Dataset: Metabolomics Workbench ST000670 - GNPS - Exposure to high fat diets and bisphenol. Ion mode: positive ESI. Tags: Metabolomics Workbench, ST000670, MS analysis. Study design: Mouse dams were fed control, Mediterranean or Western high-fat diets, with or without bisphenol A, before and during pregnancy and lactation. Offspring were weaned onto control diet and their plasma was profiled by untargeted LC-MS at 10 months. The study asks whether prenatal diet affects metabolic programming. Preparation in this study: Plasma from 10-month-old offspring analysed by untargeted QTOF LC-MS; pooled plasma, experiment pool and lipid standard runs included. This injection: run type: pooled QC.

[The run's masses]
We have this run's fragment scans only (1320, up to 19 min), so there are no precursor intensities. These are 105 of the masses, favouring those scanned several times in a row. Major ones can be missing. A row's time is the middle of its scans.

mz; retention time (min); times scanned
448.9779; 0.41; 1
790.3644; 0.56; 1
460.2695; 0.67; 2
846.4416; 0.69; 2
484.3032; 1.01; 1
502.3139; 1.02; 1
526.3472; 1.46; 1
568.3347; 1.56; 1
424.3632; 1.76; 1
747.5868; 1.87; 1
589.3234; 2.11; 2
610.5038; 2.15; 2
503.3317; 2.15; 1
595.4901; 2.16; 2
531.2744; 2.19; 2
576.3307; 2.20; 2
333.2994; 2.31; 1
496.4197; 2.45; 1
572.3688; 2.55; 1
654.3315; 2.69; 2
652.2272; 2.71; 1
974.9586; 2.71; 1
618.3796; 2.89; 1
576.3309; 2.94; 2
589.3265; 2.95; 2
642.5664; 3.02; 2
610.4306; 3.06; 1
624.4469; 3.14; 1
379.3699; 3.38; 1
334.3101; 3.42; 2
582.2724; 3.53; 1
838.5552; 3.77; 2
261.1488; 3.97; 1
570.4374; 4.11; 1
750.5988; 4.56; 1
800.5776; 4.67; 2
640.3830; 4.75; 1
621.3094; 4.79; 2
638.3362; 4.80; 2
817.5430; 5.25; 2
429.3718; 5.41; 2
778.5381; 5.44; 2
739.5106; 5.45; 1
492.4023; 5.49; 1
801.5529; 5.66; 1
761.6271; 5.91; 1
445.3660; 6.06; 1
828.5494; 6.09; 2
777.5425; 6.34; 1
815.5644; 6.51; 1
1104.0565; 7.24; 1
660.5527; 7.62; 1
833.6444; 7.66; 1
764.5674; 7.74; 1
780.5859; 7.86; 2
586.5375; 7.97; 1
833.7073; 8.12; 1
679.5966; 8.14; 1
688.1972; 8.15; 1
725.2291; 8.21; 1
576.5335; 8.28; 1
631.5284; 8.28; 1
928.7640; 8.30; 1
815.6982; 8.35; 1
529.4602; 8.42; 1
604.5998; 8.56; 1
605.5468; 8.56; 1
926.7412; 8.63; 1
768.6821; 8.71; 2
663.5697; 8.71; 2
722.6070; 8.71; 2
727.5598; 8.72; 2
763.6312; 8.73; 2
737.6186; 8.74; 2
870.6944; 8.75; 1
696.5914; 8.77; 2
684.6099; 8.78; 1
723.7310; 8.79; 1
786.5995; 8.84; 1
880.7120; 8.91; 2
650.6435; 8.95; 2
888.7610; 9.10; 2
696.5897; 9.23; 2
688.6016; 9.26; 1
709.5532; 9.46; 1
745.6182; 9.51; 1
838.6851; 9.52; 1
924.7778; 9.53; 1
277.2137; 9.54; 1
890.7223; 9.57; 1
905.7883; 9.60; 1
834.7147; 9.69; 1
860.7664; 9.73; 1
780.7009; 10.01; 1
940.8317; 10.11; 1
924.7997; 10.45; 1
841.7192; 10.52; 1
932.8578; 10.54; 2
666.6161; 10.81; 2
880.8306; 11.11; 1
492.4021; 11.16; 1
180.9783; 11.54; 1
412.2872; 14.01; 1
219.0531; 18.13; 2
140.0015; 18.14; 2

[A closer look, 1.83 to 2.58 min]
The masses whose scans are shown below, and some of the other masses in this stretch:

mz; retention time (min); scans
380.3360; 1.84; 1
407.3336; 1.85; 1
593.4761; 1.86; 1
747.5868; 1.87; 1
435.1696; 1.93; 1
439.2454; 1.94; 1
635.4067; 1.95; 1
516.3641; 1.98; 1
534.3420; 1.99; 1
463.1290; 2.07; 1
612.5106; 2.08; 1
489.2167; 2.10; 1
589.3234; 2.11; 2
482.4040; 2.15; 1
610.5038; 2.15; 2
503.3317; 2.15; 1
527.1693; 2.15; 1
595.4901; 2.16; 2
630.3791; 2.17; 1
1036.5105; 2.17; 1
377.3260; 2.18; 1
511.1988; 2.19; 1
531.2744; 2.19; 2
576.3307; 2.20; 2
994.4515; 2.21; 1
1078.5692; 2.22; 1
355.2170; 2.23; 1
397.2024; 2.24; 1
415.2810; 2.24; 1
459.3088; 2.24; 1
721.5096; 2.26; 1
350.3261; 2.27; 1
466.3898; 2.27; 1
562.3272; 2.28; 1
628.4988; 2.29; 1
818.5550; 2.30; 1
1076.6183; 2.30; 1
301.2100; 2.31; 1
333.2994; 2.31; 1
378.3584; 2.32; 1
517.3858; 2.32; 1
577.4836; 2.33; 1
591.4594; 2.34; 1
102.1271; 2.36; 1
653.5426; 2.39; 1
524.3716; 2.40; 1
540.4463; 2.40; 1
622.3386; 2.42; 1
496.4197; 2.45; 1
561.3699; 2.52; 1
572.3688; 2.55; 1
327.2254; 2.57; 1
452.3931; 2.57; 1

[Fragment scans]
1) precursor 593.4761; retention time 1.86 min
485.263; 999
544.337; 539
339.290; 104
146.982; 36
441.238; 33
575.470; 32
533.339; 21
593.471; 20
Ion formula probably C36H65O6+. Some main peaks are unassigned, so the spectrum may be mixed.

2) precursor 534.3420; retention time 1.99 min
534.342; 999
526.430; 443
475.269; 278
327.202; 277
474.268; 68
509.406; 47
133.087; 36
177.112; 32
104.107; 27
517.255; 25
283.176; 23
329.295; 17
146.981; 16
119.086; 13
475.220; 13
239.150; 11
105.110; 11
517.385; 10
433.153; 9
Precursor loses C3H9N to 475.269. Small ions: 133.087 C6H13O3+, 104.107 C5H14NO+. Formula: undetermined. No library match.

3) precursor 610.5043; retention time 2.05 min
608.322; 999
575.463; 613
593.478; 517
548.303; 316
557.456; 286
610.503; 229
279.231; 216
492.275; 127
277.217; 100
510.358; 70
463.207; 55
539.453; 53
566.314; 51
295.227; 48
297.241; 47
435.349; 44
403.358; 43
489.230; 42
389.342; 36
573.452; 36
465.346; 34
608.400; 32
Ion formula probably C36H68NO6+. A better scan would help confirm this.

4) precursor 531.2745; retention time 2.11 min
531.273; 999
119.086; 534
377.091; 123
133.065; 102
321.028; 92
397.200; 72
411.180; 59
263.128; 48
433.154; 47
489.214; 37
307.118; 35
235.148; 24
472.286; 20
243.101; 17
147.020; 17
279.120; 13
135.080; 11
Ion formula probably C33H39O6+. This ion alone may not settle the call. Estimated probability 0.74.
Fragment ions:
- 531.273 = precursor
- 411.180 = C24H27O6+ (C9H12 lost)
- 397.200 = C24H29O5+ (C9H10O lost)
- 307.118 = C16H19O6+
- 263.128 = C15H19O4+
- 235.148 = C18H19+
- 133.065 = C9H9O+
- 119.086 = C9H11+

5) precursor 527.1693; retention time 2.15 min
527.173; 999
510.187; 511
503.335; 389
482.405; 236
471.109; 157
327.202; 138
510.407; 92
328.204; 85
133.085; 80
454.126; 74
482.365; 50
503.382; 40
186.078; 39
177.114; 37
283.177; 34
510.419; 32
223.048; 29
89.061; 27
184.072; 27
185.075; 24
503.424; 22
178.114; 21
Precursor loses C4H8 to 471.109. Small ions: 89.061 C4H9O2+. Formula: undetermined. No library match.

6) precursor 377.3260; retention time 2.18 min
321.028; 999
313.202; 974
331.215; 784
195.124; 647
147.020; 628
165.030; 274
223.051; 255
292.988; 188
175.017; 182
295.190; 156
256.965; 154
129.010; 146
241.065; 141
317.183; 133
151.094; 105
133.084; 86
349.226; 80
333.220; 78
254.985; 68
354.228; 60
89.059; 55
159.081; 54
Likely formula C21H44O5 ([M+H]+, ion C21H45O5+).

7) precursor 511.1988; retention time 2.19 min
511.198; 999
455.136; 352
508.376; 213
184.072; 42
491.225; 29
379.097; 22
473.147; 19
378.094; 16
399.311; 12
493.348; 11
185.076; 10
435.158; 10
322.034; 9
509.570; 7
Ion formula probably C23H38NaO7P2+. This ion alone may not settle the call. Estimated probability 0.72.
Fragment ions:
- 511.198 = precursor
- 455.136 = C19H30NaO7P2+ (C4H8 lost)

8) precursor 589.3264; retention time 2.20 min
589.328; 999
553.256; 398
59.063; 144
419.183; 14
Ion formula probably C35H45N2O6+. This ion alone may not settle the call.

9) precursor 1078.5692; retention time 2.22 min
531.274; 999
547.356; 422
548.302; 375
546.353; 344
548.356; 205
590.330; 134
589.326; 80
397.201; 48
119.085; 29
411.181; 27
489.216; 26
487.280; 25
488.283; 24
Ion formula probably C66H80NO12+. This ion alone may not settle the call. Some main peaks are unassigned, so the spectrum may be mixed.

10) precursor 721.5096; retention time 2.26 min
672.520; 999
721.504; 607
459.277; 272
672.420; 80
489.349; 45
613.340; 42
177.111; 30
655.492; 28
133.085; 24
Ion formula probably C36H74NaO12+. This ion alone may not settle the call.

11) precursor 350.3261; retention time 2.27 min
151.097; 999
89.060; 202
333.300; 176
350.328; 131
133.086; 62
[M+NH4]+ of C19H40O4; a weak lead is 2-[2-(2-tridecoxyethoxy)ethoxy]ethanol, CCCCCCCCCCCCCOCCOCCOCCO or something close to it. Estimated probability 0.51. Likely class: Organooxygen compounds.
Fragment ions:
- 350.328 = precursor
- 333.300 = C19H41O4+ (NH3 lost)
- 151.097 = C6H15O4+ (C13H29N lost)

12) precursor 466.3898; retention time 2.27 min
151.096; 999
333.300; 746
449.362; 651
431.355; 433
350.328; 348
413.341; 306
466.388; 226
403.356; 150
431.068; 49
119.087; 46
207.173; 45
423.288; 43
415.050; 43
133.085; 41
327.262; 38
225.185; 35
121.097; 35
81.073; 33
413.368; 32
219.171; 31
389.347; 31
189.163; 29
Ion formula probably C28H52NO4+. Estimated probability 0.56.
Fragment ions:
- 466.388 = precursor
- 449.362 = C28H49O4+ (NH3 lost)
- 431.355 = C28H47O3+ (H2O + NH3 lost)
- 413.341 = C28H45O2+ (2 H2O + NH3 lost)
- 403.356 = C27H47O2+ (CH5NO2 lost)
- 333.300 = C19H41O4+ (C9H11N lost)
- 207.173 = C14H23O+
- 151.096 = C6H15O4+

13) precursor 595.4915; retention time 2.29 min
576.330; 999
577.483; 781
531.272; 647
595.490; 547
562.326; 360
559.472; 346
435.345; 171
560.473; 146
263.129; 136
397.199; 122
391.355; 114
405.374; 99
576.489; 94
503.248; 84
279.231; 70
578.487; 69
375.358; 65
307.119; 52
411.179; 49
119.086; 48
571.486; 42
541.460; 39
Ion formula probably C36H67O6+.

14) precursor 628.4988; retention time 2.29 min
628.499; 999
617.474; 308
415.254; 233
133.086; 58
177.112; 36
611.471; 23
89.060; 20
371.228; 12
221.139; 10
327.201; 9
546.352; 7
Likely formula C32H66O10 ([M+NH4]+, ion C32H70NO10+). Estimated probability 0.80.
Fragment ions:
- 628.499 = precursor
- 611.471 = C32H67O10+ (NH3 lost)
- 415.254 = C18H39O10+
- 177.112 = C8H17O4+
- 133.086 = C6H13O3+
- 89.060 = C4H9O2+
Possible structures for C32H66O10 [M+NH4]+ (probability):
- CCCCCCCCCCCCCCOCCOCCOCCOCCOCCOCCOCCOCCOCCO (0.45)
- CCCCCCCCCCCCC(C)OCCOCCOCCOCCOCCOCCOCCOCCOCCO (in silico) (0.03)
- something else (0.52)

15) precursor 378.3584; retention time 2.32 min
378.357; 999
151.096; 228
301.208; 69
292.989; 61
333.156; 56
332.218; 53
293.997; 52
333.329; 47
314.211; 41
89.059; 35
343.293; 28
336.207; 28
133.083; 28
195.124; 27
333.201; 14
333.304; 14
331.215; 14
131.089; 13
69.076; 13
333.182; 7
Ion formula probably C21H48NO4+. A better scan would help confirm this.

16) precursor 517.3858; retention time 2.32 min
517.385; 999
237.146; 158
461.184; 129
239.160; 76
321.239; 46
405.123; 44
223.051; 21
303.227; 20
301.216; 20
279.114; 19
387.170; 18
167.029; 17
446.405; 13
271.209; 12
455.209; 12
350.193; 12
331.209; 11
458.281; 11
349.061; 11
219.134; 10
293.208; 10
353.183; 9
Ion formula probably C30H54NaO5+.

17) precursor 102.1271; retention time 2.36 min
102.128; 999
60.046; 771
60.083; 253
Ion formula probably C6H16N+.

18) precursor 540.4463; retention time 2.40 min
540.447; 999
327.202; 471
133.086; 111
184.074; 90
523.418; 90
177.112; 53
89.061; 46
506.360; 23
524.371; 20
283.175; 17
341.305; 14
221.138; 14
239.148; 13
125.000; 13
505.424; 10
Likely formula C28H58O8 ([M+NH4]+, ion C28H62NO8+). Estimated probability 0.82.
Fragment ions:
- 540.447 = precursor
- 523.418 = C28H59O8+ (NH3 lost)
- 327.202 = C14H31O8+
Possible structures for C28H58O8 [M+NH4]+ (probability):
- CCCCCCCCCCCCCCOCCOCCOCCOCCOCCOCCOCCO (0.41)
- CCCCCCCCCCCCC(C)OCCOCCOCCOCCOCCOCCOCCO (in silico) (0.06)
- something else (0.53)

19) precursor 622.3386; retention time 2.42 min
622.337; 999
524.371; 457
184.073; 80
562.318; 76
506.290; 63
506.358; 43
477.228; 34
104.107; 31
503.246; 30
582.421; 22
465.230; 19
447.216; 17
Precursor loses C2H4O2 to 562.318. Small ions: 104.107 C5H14NO+. Formula: undetermined. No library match.

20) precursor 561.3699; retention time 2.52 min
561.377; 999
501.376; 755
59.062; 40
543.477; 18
Tentative formulas, best first: C40H49O2+ 0.16. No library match.

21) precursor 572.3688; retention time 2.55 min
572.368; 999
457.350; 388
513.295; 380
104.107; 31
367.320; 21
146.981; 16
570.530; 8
The ion is C28H56NNaO7P+.

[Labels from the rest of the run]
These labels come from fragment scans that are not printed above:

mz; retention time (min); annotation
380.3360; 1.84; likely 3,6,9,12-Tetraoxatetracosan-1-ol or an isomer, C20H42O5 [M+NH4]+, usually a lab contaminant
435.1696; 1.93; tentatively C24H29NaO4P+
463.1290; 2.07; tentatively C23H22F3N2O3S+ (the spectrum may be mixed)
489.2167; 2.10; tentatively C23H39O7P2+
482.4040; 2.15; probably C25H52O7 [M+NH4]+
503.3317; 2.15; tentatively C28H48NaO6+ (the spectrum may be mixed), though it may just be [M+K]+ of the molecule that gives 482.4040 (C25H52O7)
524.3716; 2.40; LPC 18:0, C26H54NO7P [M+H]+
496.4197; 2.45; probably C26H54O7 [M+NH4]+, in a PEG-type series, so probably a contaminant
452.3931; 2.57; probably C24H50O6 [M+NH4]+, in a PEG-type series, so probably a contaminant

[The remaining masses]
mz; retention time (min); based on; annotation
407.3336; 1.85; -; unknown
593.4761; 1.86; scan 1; tentatively C36H65O6+ (the spectrum may be mixed)
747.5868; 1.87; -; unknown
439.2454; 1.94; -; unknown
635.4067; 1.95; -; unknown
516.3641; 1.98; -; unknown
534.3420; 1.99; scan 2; unknown
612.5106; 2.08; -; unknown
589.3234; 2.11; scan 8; tentatively C35H45N2O6+
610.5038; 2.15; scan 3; tentatively C36H68NO6+
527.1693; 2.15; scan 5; unknown
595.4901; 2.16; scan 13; tentatively C36H67O6+
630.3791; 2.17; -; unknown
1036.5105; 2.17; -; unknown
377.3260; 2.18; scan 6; probably C21H44O5 [M+H]+
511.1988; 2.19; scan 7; tentatively C23H38NaO7P2+
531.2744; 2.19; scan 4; tentatively C33H39O6+
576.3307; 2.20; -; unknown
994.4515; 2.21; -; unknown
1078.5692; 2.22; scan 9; tentatively C66H80NO12+ (the spectrum may be mixed)
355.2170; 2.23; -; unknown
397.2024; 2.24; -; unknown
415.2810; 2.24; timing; probably [M+K]+ of the molecule that gives 377.3260 (C21H44O5)
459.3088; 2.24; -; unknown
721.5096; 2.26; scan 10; tentatively C36H74NaO12+
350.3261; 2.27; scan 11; tentatively 2-[2-(2-tridecoxyethoxy)ethoxy]ethanol or an isomer, C19H40O4 [M+NH4]+, usually a lab contaminant
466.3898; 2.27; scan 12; tentatively C28H52NO4+
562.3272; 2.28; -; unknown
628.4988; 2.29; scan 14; probably C32H66O10 [M+NH4]+
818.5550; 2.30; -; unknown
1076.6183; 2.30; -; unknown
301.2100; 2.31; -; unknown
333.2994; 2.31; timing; probably [M+H]+ of the molecule that gives 350.3261 (tentatively 2-[2-(2-tridecoxyethoxy)ethoxy]ethanol or an isomer), usually a lab contaminant
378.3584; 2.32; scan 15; tentatively C21H48NO4+
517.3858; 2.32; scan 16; tentatively C30H54NaO5+
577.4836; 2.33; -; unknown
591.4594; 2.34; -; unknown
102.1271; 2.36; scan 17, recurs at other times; tentatively C6H16N+ (perhaps background, or a peak's tail)
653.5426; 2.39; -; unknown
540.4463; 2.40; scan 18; probably C28H58O8 [M+NH4]+, in a PEG-type series, so probably a contaminant
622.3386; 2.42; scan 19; unknown
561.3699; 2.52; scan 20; unknown
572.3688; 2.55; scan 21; probably C28H56NNaO7P+
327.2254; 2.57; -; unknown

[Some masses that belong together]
- At 2.18 min, 2 masses probably come from one molecule, C21H44O5: 377.3260 [M+H]+ and 415.2810 [M+K]+.
- At 2.27 min, 2 masses probably come from one molecule, tentatively 2-[2-(2-tridecoxyethoxy)ethoxy]ethanol or an isomer (C19H40O4), usually a lab contaminant: 350.3261 [M+NH4]+ and 333.2994 [M+H]+.